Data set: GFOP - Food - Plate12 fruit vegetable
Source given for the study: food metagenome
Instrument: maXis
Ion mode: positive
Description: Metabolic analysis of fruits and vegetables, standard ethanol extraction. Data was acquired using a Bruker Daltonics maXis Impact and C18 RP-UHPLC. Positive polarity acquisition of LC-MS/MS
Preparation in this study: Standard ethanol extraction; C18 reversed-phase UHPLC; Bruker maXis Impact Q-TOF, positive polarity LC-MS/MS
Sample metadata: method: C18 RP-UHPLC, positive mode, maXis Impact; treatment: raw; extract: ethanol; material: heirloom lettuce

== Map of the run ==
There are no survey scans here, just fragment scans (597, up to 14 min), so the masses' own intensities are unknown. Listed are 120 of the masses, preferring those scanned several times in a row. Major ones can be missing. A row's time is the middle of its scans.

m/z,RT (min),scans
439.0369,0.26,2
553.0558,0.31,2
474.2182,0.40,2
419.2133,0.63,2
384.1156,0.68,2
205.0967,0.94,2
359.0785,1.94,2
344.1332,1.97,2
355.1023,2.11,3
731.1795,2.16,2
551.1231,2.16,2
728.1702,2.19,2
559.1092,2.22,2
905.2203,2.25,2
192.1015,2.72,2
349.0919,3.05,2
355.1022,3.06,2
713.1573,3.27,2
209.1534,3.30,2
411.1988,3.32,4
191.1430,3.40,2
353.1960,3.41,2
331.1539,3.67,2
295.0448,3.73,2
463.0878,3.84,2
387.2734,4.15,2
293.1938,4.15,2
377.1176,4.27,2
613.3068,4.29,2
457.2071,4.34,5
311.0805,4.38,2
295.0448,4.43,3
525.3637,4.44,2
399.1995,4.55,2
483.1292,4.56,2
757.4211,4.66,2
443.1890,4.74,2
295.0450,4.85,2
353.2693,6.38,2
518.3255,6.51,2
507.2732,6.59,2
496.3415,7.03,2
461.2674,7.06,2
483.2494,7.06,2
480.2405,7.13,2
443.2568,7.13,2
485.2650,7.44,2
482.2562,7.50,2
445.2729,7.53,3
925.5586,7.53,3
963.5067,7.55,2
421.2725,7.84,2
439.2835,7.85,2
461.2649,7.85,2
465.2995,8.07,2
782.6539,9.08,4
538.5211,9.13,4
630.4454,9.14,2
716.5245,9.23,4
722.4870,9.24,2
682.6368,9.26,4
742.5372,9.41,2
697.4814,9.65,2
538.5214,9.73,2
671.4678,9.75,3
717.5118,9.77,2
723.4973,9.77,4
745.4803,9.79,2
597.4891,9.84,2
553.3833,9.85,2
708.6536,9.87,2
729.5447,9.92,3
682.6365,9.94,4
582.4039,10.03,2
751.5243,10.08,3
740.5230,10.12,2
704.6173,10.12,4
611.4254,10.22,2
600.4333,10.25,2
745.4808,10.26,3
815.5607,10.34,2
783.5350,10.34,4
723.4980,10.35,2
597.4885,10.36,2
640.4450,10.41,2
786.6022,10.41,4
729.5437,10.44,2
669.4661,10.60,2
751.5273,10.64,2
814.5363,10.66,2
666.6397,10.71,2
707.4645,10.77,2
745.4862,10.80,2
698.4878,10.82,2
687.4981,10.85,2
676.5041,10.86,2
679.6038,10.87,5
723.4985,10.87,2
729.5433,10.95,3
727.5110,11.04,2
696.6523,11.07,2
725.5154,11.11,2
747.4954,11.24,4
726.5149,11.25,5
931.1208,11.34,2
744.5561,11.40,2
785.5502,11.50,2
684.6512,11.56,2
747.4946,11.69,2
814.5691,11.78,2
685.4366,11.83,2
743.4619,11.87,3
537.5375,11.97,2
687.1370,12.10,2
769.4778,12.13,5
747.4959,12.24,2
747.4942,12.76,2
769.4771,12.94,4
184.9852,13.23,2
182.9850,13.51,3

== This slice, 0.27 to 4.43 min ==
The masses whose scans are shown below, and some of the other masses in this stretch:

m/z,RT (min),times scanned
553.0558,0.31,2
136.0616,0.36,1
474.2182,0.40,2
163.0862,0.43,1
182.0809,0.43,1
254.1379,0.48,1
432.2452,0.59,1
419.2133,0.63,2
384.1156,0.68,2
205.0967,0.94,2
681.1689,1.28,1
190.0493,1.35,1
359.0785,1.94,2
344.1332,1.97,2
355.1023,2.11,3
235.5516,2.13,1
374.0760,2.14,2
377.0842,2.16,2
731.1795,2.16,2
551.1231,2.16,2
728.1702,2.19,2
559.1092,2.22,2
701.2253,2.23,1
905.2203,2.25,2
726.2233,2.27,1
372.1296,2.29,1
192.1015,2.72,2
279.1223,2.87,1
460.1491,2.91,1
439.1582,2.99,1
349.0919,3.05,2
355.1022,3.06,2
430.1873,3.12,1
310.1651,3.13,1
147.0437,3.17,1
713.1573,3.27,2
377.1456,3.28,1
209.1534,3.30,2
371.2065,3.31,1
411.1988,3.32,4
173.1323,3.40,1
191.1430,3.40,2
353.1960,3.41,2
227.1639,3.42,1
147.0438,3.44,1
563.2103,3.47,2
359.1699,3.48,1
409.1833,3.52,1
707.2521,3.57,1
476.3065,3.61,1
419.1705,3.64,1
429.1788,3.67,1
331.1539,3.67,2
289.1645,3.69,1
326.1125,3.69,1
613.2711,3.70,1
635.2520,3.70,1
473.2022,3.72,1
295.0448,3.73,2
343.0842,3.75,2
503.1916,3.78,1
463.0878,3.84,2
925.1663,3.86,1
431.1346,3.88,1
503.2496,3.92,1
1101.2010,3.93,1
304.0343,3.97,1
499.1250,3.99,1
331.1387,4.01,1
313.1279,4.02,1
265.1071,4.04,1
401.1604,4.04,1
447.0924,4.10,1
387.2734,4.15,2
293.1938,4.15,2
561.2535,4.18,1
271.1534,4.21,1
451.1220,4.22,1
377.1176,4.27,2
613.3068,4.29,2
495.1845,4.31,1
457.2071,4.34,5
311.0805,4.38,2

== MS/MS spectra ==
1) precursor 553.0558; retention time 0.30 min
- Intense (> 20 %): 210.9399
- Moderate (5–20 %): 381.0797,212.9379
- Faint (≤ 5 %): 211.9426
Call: Reads as inorganic or metal-containing ion.

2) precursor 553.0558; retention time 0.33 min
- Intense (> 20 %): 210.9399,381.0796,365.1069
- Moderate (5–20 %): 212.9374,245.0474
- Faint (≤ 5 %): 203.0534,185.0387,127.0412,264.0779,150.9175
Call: Reads as inorganic or metal-containing ion.

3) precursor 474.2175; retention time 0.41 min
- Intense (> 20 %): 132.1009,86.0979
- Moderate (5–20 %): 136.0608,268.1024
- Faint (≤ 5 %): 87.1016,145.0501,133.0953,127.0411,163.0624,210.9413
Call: Candidate ion formulas, none certain: C18H36NO13+, score 0.41. Fragments with one fitting formula: 86.0979 C5H12N+.

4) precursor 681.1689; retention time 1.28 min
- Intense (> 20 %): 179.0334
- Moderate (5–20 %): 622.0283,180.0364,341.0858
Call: Tentative composition C30H33O18+.
Fragment ions: m/z 179.0334 C9H7O4+; m/z 341.0858 C15H17O9+

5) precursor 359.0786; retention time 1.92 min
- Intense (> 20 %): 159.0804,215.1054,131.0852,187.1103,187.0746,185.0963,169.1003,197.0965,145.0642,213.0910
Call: C15H19O8S+; most likely C15H18O8S as [M+H]+. No structure assigned.
Fragment ions: m/z 131.0852 C10H11+; m/z 145.0642 C10H9O+; m/z 159.0804 C11H11O+; m/z 169.1003 C13H13+; m/z 185.0963 C13H13O+; m/z 187.0746 C12H11O2+; m/z 187.1103 C13H15O+; m/z 197.0965 C14H13O+; m/z 213.0910 C14H13O2+; m/z 215.1054 C14H15O2+

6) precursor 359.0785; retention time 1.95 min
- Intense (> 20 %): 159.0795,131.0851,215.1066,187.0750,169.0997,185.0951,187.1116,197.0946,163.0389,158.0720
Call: C15H19O8S+; most likely C15H18O8S as [M+H]+. No structure assigned.
Fragment ions: m/z 131.0851 C10H11+; m/z 159.0795 C11H11O+; m/z 163.0389 C9H7O3+; m/z 185.0951 C13H13O+; m/z 187.0750 C12H11O2+; m/z 187.1116 C13H15O+; m/z 197.0946 C14H13O+; m/z 215.1066 C14H15O2+

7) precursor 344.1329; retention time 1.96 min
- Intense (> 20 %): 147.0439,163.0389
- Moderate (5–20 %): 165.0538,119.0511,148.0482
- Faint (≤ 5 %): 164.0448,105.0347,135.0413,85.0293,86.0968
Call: Tentatively Coumaroyl Hexoside, O=C(C=Cc1ccc(O)cc1)OC1OC(CO)C(O)C(O)C1O or a related isomer (C15H18O8, [M+NH4]+). Class: Cinnamic acids and derivatives.
Fragment ions: m/z 147.0439 C9H7O2+; m/z 163.0389 C9H7O3+; m/z 165.0538 C9H9O3+

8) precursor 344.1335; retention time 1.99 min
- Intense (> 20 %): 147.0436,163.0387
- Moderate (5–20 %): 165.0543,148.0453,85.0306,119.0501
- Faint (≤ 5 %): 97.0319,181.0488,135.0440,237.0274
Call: Tentatively Coumaroyl Hexoside, O=C(C=Cc1ccc(O)cc1)OC1OC(CO)C(O)C(O)C1O or a related isomer (C15H18O8, [M+NH4]+). Class: Cinnamic acids and derivatives.
Fragment ions: m/z 119.0501 C8H7O+; m/z 147.0436 C9H7O2+; m/z 163.0387 C9H7O3+; m/z 165.0543 C9H9O3+

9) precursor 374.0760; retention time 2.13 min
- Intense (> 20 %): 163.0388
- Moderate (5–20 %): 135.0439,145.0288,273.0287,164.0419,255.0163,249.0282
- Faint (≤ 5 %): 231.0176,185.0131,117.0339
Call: Candidate ion formulas, none certain: C13H17N3O8P+, score 0.13.

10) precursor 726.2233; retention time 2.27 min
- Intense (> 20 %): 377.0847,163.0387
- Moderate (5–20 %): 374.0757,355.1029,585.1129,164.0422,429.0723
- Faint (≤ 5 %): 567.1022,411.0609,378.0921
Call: [2M+NH4]+ of C16H18O9; best candidate, uncertain: Chlorogenic Acid, O=C(C=Cc1ccc(O)c(O)c1)OC1CC(O)(C(=O)O)CC(O)C1O. This ion alone may not settle the call.
Fragment ions: m/z 163.0387 C9H7O3+; m/z 355.1029 C16H19O9+; m/z 377.0847 C18H17O9+; m/z 585.1129 C24H25O17+

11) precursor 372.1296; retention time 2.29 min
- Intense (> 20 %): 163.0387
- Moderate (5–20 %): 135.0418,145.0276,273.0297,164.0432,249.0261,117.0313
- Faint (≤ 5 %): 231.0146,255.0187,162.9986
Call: Comes out with scan 10, and the two masses fit one molecule, C16H18O9, as [2M+NH4]+ there and [M+NH4]+ here. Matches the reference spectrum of Chlorogenic Acid. Formula C16H18O9, ion [M+NH4]+, structure O=C(C=Cc1ccc(O)c(O)c1)OC1CC(O)(C(=O)O)CC(O)C1O. Compound class: Organic oxygen compounds > Organooxygen compounds.
Fragment ions: m/z 145.0276 C9H5O2+; m/z 163.0387 C9H7O3+ caffeoyl acylium

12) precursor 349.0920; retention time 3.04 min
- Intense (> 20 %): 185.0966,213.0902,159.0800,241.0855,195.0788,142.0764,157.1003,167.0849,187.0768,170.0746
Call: C17H17O8+; most likely C17H16O8 as [M+H]+. No structure assigned.
Chance of each structure for C17H16O8 [M+H]+: Lactucin 15-oxalate, C=C1C(=O)OC2C3C(COC(=O)C(=O)O)=CC(=O)C3=C(C)CC(O)C12, p=14%; something else, p=86%
Fragment ions: m/z 157.1003 C12H13+; m/z 159.0800 C11H11O+; m/z 167.0849 C13H11+; m/z 185.0966 C13H13O+; m/z 187.0768 C12H11O2+; m/z 213.0902 C14H13O2+; m/z 241.0855 C15H13O3+

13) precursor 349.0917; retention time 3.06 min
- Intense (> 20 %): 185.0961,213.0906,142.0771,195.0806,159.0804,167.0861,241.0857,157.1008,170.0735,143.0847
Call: C17H17O8+; most likely C17H16O8 as [M+H]+. No structure assigned.
Chance of each structure for C17H16O8 [M+H]+: Lactucin 15-oxalate, C=C1C(=O)OC2C3C(COC(=O)C(=O)O)=CC(=O)C3=C(C)CC(O)C12, p=14%; something else, p=86%
Fragment ions: m/z 143.0847 C11H11+; m/z 157.1008 C12H13+; m/z 159.0804 C11H11O+; m/z 167.0861 C13H11+; m/z 185.0961 C13H13O+; m/z 195.0806 C14H11O+; m/z 213.0906 C14H13O2+; m/z 241.0857 C15H13O3+

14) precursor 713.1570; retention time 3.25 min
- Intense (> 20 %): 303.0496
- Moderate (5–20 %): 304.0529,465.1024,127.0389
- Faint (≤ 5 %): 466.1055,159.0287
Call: Tentatively O=C(O)CC(=O)OCC1OC(Oc2c(-c3ccc(OC4OC(CO)C(O)C(O)C4O)c(O)c3)oc3cc(O)cc(O)c3c2=O)C(O)C(O)C1O or a related isomer (C30H32O20, [M+H]+). Class: Flavonoids.
Chance of each structure for C30H32O20 [M+H]+: O=C(O)CC(=O)OCC1OC(Oc2c(-c3ccc(OC4OC(CO)C(O)C(O)C4O)c(O)c3)oc3cc(O)cc(O)c3c2=O)C(O)C(O)C1O, p=13%; something else, p=87%
Fragment ions: m/z 127.0389 C6H7O3+; m/z 303.0496 C15H11O7+; m/z 465.1024 C21H21O12+

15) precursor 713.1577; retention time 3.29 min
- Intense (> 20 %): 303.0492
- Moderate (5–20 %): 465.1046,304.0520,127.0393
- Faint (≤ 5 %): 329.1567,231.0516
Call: Tentatively O=C(O)CC(=O)OCC1OC(Oc2c(-c3ccc(OC4OC(CO)C(O)C(O)C4O)c(O)c3)oc3cc(O)cc(O)c3c2=O)C(O)C(O)C1O or a related isomer (C30H32O20, [M+H]+). Class: Flavonoids.
Chance of each structure for C30H32O20 [M+H]+: O=C(O)CC(=O)OCC1OC(Oc2c(-c3ccc(OC4OC(CO)C(O)C(O)C4O)c(O)c3)oc3cc(O)cc(O)c3c2=O)C(O)C(O)C1O, p=13%; something else, p=87%
Fragment ions: m/z 127.0393 C6H7O3+; m/z 303.0492 C15H11O7+; m/z 465.1046 C21H21O12+

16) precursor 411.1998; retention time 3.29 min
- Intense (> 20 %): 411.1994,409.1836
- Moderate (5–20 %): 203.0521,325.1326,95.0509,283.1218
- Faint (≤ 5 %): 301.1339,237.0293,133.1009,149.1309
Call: Tentative composition C19H32NaO8+. This ion alone may not settle the call.

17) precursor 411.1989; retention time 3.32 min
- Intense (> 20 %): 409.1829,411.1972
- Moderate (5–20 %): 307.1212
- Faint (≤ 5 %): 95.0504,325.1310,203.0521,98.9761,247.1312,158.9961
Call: Tentative composition C19H32NaO8+.

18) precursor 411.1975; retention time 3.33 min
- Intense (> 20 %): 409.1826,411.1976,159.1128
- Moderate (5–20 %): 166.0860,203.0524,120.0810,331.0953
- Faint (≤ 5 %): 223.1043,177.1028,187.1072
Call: Tentative composition C19H32NaO8+. This ion alone may not settle the call.

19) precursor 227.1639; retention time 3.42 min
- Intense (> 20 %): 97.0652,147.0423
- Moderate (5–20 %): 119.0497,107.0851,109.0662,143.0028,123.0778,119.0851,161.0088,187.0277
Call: Tentative composition C13H23O3+.
Chance of each structure for C13H22O3 [M+H]+: Neglectine A, CCC(C)C(=O)C1COC2OC(C)C(C)C21, p=13%; Harzianumol D, CC=CCCC(=O)C(O)C(O)CCC=CC, p=4%; methyl 2-hexyl-3-oxocyclopentane-1-carboxylate, CCCCCCC1C(=O)CCC1C(=O)OC, p=3%; something else, p=80%
Fragment ions: m/z 97.0652 C6H9O+; m/z 107.0851 C8H11+; m/z 109.0662 C7H9O+; m/z 119.0497 C8H7O+; m/z 119.0851 C9H11+

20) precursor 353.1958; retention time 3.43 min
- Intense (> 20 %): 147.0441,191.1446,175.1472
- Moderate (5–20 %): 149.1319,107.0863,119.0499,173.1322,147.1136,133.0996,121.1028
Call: Composition C19H29O6+; not identified further. This scan alone may not settle the call.
Fragment ions: m/z 107.0863 C8H11+; m/z 119.0499 C8H7O+; m/z 147.0441 C9H7O2+; m/z 149.1319 C11H17+; m/z 173.1322 C13H17+; m/z 175.1472 C13H19+; m/z 191.1446 C13H19O+

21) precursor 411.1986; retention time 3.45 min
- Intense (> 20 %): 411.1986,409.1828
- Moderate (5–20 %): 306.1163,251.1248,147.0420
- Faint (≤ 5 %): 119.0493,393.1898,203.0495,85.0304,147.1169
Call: Ion C23H25F2N4O+; neutral C23H24F2N4O, RDBE 13; structure open.
Fragment ions: m/z 119.0493 C8H7O+; m/z 393.1898 C23H23F2N4+; m/z 411.1986 C23H25F2N4O+ precursor

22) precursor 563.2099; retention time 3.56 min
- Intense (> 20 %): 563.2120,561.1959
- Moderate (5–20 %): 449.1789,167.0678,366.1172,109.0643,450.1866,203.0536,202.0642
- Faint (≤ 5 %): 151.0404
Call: Tentative composition C26H36NaO12+.
Fragment ions: m/z 109.0643 C7H9O+; m/z 151.0404 C8H7O3+; m/z 167.0678 C7H12NaO3+; m/z 563.2120 C26H36NaO12+ precursor

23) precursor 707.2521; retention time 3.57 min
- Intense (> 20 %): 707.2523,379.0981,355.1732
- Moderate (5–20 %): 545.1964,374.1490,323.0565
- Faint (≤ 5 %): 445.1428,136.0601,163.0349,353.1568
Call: Tentative composition C32H44NaO16+.
Fragment ions: m/z 545.1964 C26H34NaO11+; m/z 707.2523 C32H44NaO16+ precursor

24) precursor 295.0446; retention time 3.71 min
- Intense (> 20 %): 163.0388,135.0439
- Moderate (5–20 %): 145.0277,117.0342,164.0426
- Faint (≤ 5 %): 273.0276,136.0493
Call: Composition C13H11O8+; not identified further. Class: Cinnamic acids and derivatives.
Fragment ions: m/z 117.0342 C8H5O+; m/z 135.0439 C8H7O2+; m/z 145.0277 C9H5O2+; m/z 163.0388 C9H7O3+

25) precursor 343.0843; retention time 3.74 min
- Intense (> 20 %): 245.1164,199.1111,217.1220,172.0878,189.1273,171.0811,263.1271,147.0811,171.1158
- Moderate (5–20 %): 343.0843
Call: C15H19O7S+; most likely C15H18O7S as [M+H]+. No structure assigned.
Chance of each structure for C15H18O7S [M+H]+: 8-deacetylmatricarin-8-sulfate, CC1=CC(=O)C2=C(C)CC(OS(=O)(=O)O)C3C(C)C(=O)OC3C12, p=13%; something else, p=87%
Fragment ions: m/z 147.0811 C10H11O+; m/z 171.0811 C12H11O+; m/z 171.1158 C13H15+; m/z 189.1273 C13H17O+; m/z 199.1111 C14H15O+; m/z 217.1220 C14H17O2+; m/z 245.1164 C15H17O3+; m/z 263.1271 C15H19O4+; m/z 343.0843 C15H19O7S+ precursor

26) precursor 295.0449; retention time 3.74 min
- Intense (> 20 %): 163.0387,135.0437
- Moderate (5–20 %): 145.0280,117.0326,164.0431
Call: Composition C13H11O8+; not identified further. Class: Cinnamic acids and derivatives.
Fragment ions: m/z 117.0326 C8H5O+; m/z 135.0437 C8H7O2+; m/z 145.0280 C9H5O2+; m/z 163.0387 C9H7O3+

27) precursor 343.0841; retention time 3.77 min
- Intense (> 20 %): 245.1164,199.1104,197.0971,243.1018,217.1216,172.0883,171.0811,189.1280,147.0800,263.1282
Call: Tentative composition C15H19O7S+.
Fragment ions: m/z 147.0800 C10H11O+; m/z 171.0811 C12H11O+; m/z 189.1280 C13H17O+; m/z 197.0971 C14H13O+; m/z 199.1104 C14H15O+; m/z 217.1216 C14H17O2+; m/z 243.1018 C15H15O3+; m/z 245.1164 C15H17O3+; m/z 263.1282 C15H19O4+

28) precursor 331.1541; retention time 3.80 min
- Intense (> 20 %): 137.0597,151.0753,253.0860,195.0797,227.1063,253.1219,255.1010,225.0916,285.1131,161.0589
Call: Composition C19H23O5+; not identified further.
Fragment ions: m/z 137.0597 C8H9O2+; m/z 151.0753 C9H11O2+; m/z 161.0589 C10H9O2+; m/z 195.0797 C14H11O+; m/z 225.0916 C15H13O2+; m/z 227.1063 C15H15O2+; m/z 253.0860 C16H13O3+; m/z 253.1219 C17H17O2+; m/z 255.1010 C16H15O3+; m/z 285.1131 C17H17O4+

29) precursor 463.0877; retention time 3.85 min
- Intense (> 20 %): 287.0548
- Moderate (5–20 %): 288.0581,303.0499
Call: Composition C21H19O12+; not identified further. Class: Flavonoids.
Chance of each structure: O=C(O)C1OC(Oc2cc3c(O)cc(O)cc3[o+]c2-c2ccc(O)c(O)c2)C(O)C(O)C1O as [M]+, p=10%; O=C(O)C1OC(Oc2cc(O)c3cc(O)c(-c4ccc(O)c(O)c4)[o+]c3c2)C(O)C(O)C1O as [M]+, p=5%; Luteolin 7-glucuronide, O=C(O)C1OC(Oc2cc(O)c3c(=O)cc(-c4ccc(O)c(O)c4)oc3c2)C(O)C(O)C1O as [M+H]+, p=4%; something else, p=81%
Fragment ions: m/z 287.0548 C15H11O6+; m/z 303.0499 C15H11O7+

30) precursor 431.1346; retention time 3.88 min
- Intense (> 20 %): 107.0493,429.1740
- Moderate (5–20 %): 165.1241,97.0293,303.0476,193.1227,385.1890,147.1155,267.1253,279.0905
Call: Fragments with one fitting formula: 97.0293 C5H5O2+.

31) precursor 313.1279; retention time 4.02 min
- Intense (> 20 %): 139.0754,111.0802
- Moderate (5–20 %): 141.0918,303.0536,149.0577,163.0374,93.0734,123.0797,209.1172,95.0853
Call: Tentative composition C15H21O7+.
Fragment ions: m/z 95.0853 C7H11+; m/z 111.0802 C7H11O+; m/z 123.0797 C8H11O+; m/z 139.0754 C8H11O2+; m/z 141.0918 C8H13O2+; m/z 209.1172 C12H17O3+

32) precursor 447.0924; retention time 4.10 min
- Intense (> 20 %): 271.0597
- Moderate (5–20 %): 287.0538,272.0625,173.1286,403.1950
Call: C21H19O11+; most likely C21H18O11 as [M+H]+. No structure assigned.
Chance of each structure for C21H18O11 [M+H]+: O=C(O)C1OC(Oc2cc(O)c3c(=O)c(-c4ccc(O)cc4)coc3c2)C(O)C(O)C1O, p=16%; something else, p=84%
Fragment ions: m/z 271.0597 C15H11O5+; m/z 287.0538 C15H11O6+

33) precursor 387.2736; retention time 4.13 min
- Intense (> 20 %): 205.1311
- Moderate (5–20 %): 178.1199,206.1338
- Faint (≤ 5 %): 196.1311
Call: Composition C20H36N4NaO2+; not identified further.
Fragment ions: m/z 178.1199 C9H17NNaO+; m/z 205.1311 C10H18N2NaO+

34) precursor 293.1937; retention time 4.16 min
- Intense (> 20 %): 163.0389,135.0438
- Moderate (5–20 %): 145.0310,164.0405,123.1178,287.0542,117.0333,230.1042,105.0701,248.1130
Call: Fragments with one fitting formula: 123.1178 C9H15+, 105.0701 C8H9+.

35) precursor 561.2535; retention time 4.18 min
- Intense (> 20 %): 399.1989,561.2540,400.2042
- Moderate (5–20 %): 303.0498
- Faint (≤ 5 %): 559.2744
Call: C24H42NaO13+; most likely C24H42O13 as [M+Na]+. No structure assigned.
Fragment ions: m/z 399.1989 C18H32NaO8+; m/z 561.2540 C24H42NaO13+ precursor

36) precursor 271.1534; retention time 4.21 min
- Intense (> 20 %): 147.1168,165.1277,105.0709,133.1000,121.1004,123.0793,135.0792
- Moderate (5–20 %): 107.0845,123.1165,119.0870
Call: Level 3: related to FA 12:2;O2, with +C2H2O (+42.0106 Da). Ion C14H23O5+, neutral C14H22O5. Treat the relationship as a lead only.
Fragment ions: m/z 105.0709 C8H9+; m/z 107.0845 C8H11+; m/z 119.0870 C9H11+; m/z 121.1004 C9H13+; m/z 123.0793 C8H11O+; m/z 123.1165 C9H15+; m/z 133.1000 C10H13+; m/z 135.0792 C9H11O+; m/z 147.1168 C11H15+; m/z 165.1277 C11H17O+

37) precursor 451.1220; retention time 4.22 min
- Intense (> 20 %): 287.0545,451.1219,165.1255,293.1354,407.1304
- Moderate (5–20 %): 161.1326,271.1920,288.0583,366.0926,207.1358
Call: Candidate ion formulas, none certain: C19H24NaO11+, score 0.25. Neutral losses: CO2 to 407.1304. Fragments with one fitting formula: 161.1326 C12H17+.

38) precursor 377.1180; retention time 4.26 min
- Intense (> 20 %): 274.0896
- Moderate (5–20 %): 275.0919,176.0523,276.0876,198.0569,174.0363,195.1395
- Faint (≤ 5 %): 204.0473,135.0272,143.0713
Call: Candidate ion formulas, none certain: C18H21N2O5S+, score 0.29.

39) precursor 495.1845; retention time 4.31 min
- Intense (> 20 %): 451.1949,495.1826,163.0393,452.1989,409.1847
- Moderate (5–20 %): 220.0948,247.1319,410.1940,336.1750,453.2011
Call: C22H32NaO11+; most likely C22H32O11 as [M+Na]+. No structure assigned.
Fragment ions: m/z 163.0393 C9H7O3+; m/z 409.1847 C19H30NaO8+; m/z 451.1949 C21H32NaO9+; m/z 495.1826 C22H32NaO11+ precursor

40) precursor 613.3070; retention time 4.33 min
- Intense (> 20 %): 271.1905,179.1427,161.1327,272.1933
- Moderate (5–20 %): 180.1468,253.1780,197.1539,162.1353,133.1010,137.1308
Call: C27H49O15+; most likely C27H48O15 as [M+H]+. No structure assigned.
Fragment ions: m/z 133.1010 C10H13+; m/z 161.1327 C12H17+; m/z 179.1427 C12H19O+; m/z 197.1539 C12H21O2+; m/z 253.1780 C15H25O3+; m/z 271.1905 C15H27O4+

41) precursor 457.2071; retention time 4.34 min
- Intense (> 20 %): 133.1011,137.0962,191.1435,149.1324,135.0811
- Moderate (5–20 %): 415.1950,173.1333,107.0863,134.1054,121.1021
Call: C22H33O10+; most likely C22H32O10 as [M+H]+. No structure assigned. Class: Fatty Acyls.
Chance of each structure for C22H32O10 [M+H]+: CC1=CC(=O)CC(C)(C)C1C=CC(C)OC1OC(COC(=O)CC(=O)O)C(O)C(O)C1O (in silico), p=19%; something else, p=81%
Fragment ions: m/z 107.0863 C8H11+; m/z 121.1021 C9H13+; m/z 133.1011 C10H13+; m/z 135.0811 C9H11O+; m/z 137.0962 C9H13O+; m/z 149.1324 C11H17+; m/z 173.1333 C13H17+; m/z 191.1435 C13H19O+; m/z 415.1950 C20H31O9+

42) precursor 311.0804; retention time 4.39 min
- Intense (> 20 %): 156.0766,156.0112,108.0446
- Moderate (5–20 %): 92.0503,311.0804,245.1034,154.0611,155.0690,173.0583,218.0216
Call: Likely Sulfadimethoxine, COc1cc(NS(=O)(=O)c2ccc(N)cc2)nc(OC)n1 (C12H14N4O4S, [M+H]+). Class: Benzene and substituted derivatives.
Chance of each structure for C12H14N4O4S [M+H]+: Sulfadimethoxine, COc1cc(NS(=O)(=O)c2ccc(N)cc2)nc(OC)n1, p=79%; sulphamoprine, COc1cc(OC)nc(NS(=O)(=O)c2ccc(N)cc2)n1, p=9%; Sulfadoxine, COc1ncnc(NS(=O)(=O)c2ccc(N)cc2)c1OC, p=5%; something else, p=7%
Fragment ions: m/z 92.0503 C6H6N+; m/z 108.0446 C6H6NO+; m/z 154.0611 C6H8N3O2+; m/z 156.0112 C6H6NO2S+; m/z 156.0766 C6H10N3O2+; m/z 245.1034 C12H13N4O2+; m/z 311.0804 C12H15N4O4S+ precursor

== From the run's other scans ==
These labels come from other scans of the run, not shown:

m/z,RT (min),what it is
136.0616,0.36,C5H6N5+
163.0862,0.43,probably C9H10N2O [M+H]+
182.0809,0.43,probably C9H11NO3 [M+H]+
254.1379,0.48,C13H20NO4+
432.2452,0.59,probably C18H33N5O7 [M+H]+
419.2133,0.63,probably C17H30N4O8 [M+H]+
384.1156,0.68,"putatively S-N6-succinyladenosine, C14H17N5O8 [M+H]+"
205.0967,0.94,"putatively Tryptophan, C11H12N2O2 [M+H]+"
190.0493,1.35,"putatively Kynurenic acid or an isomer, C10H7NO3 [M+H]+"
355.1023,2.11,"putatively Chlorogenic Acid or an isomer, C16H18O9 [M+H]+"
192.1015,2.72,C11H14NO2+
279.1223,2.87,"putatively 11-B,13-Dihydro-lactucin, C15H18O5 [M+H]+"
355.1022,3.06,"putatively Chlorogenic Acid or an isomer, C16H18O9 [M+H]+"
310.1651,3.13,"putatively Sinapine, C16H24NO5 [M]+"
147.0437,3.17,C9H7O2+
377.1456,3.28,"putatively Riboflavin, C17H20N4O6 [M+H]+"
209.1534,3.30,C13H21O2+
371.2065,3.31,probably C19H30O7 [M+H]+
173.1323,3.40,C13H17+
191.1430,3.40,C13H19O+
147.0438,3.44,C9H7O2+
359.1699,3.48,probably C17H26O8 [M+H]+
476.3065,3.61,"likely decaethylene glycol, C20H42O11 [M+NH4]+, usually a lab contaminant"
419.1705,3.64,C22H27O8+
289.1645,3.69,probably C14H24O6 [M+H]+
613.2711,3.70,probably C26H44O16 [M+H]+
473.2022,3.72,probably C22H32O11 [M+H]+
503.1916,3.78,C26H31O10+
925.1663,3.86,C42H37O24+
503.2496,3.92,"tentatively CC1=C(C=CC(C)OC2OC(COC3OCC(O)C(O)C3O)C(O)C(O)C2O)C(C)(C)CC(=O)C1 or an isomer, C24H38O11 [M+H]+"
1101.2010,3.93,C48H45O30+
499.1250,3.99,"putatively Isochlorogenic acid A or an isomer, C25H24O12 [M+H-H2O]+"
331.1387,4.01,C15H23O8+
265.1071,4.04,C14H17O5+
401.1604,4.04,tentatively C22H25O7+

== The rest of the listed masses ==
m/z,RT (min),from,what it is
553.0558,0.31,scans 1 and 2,probably an inorganic or metal-containing ion
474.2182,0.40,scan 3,unassigned
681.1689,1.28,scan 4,tentatively C30H33O18+
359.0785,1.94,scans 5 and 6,probably C15H18O8S [M+H]+
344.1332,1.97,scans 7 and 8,"tentatively Coumaroyl Hexoside or an isomer, C15H18O8 [M+NH4]+"
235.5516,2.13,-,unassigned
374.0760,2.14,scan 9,unassigned
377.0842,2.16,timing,probably [M+Na]+ of the molecule that gives 355.1023 (putatively Chlorogenic Acid or an isomer)
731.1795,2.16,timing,probably [2M+Na]+ of the molecule that gives 355.1023 (putatively Chlorogenic Acid or an isomer)
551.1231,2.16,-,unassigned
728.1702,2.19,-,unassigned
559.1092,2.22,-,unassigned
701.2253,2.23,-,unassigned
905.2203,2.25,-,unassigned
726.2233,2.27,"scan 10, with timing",probably [2M+NH4]+ of the molecule that gives 372.1296 (putatively Chlorogenic Acid)
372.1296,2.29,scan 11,"putatively Chlorogenic Acid, C16H18O9 [M+NH4]+"
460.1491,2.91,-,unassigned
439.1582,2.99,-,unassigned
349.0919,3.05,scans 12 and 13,probably C17H16O8 [M+H]+
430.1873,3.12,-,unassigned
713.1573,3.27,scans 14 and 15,"tentatively O=C(O)CC(=O)OCC1OC(Oc2c(-c3ccc(OC4OC(CO)C(O)C(O)C4O)c(O)c3)oc3cc(O)cc(O)c3c2=O)C(O)C(O)C1O or an isomer, C30H32O20 [M+H]+"
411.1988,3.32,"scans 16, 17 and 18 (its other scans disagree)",tentatively C19H32NaO8+
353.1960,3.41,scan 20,probably C19H29O6+
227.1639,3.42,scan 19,tentatively C13H23O3+
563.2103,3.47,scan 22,tentatively C26H36NaO12+
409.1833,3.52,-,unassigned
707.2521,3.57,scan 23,tentatively C32H44NaO16+
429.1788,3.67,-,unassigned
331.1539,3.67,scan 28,C19H23O5+
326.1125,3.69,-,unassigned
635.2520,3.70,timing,probably [M+Na]+ of the molecule that gives 613.2711 (C26H44O16)
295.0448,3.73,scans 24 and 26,C13H11O8+
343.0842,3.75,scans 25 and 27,probably C15H18O7S [M+H]+
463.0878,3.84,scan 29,C21H19O12+
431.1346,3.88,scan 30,unassigned
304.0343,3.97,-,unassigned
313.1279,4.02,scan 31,tentatively C15H21O7+
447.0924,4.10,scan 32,probably C21H18O11 [M+H]+
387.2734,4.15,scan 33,C20H36N4NaO2+
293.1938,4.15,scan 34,unassigned
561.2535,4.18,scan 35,probably C24H42O13 [M+Na]+
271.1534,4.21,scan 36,C14H23O5+
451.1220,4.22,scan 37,unassigned
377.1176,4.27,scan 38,unassigned
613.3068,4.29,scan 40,probably C27H48O15 [M+H]+
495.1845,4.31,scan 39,probably C22H32O11 [M+Na]+
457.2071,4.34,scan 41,probably C22H32O10 [M+H]+
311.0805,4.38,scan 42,"likely Sulfadimethoxine, C12H14N4O4S [M+H]+, often an added standard"

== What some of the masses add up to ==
- At 2.11 min, 3 masses probably come from one molecule, putatively Chlorogenic Acid or an isomer (C16H18O9): 355.1023 [M+H]+, 377.0842 [M+Na]+ and 731.1795 [2M+Na]+.
- At 2.29 min, 2 masses probably come from one molecule, putatively Chlorogenic Acid (C16H18O9): 372.1296 [M+NH4]+ and 726.2233 [2M+NH4]+.
- At 3.70 min, 2 masses probably come from one molecule, C26H44O16: 613.2711 [M+H]+ and 635.2520 [M+Na]+.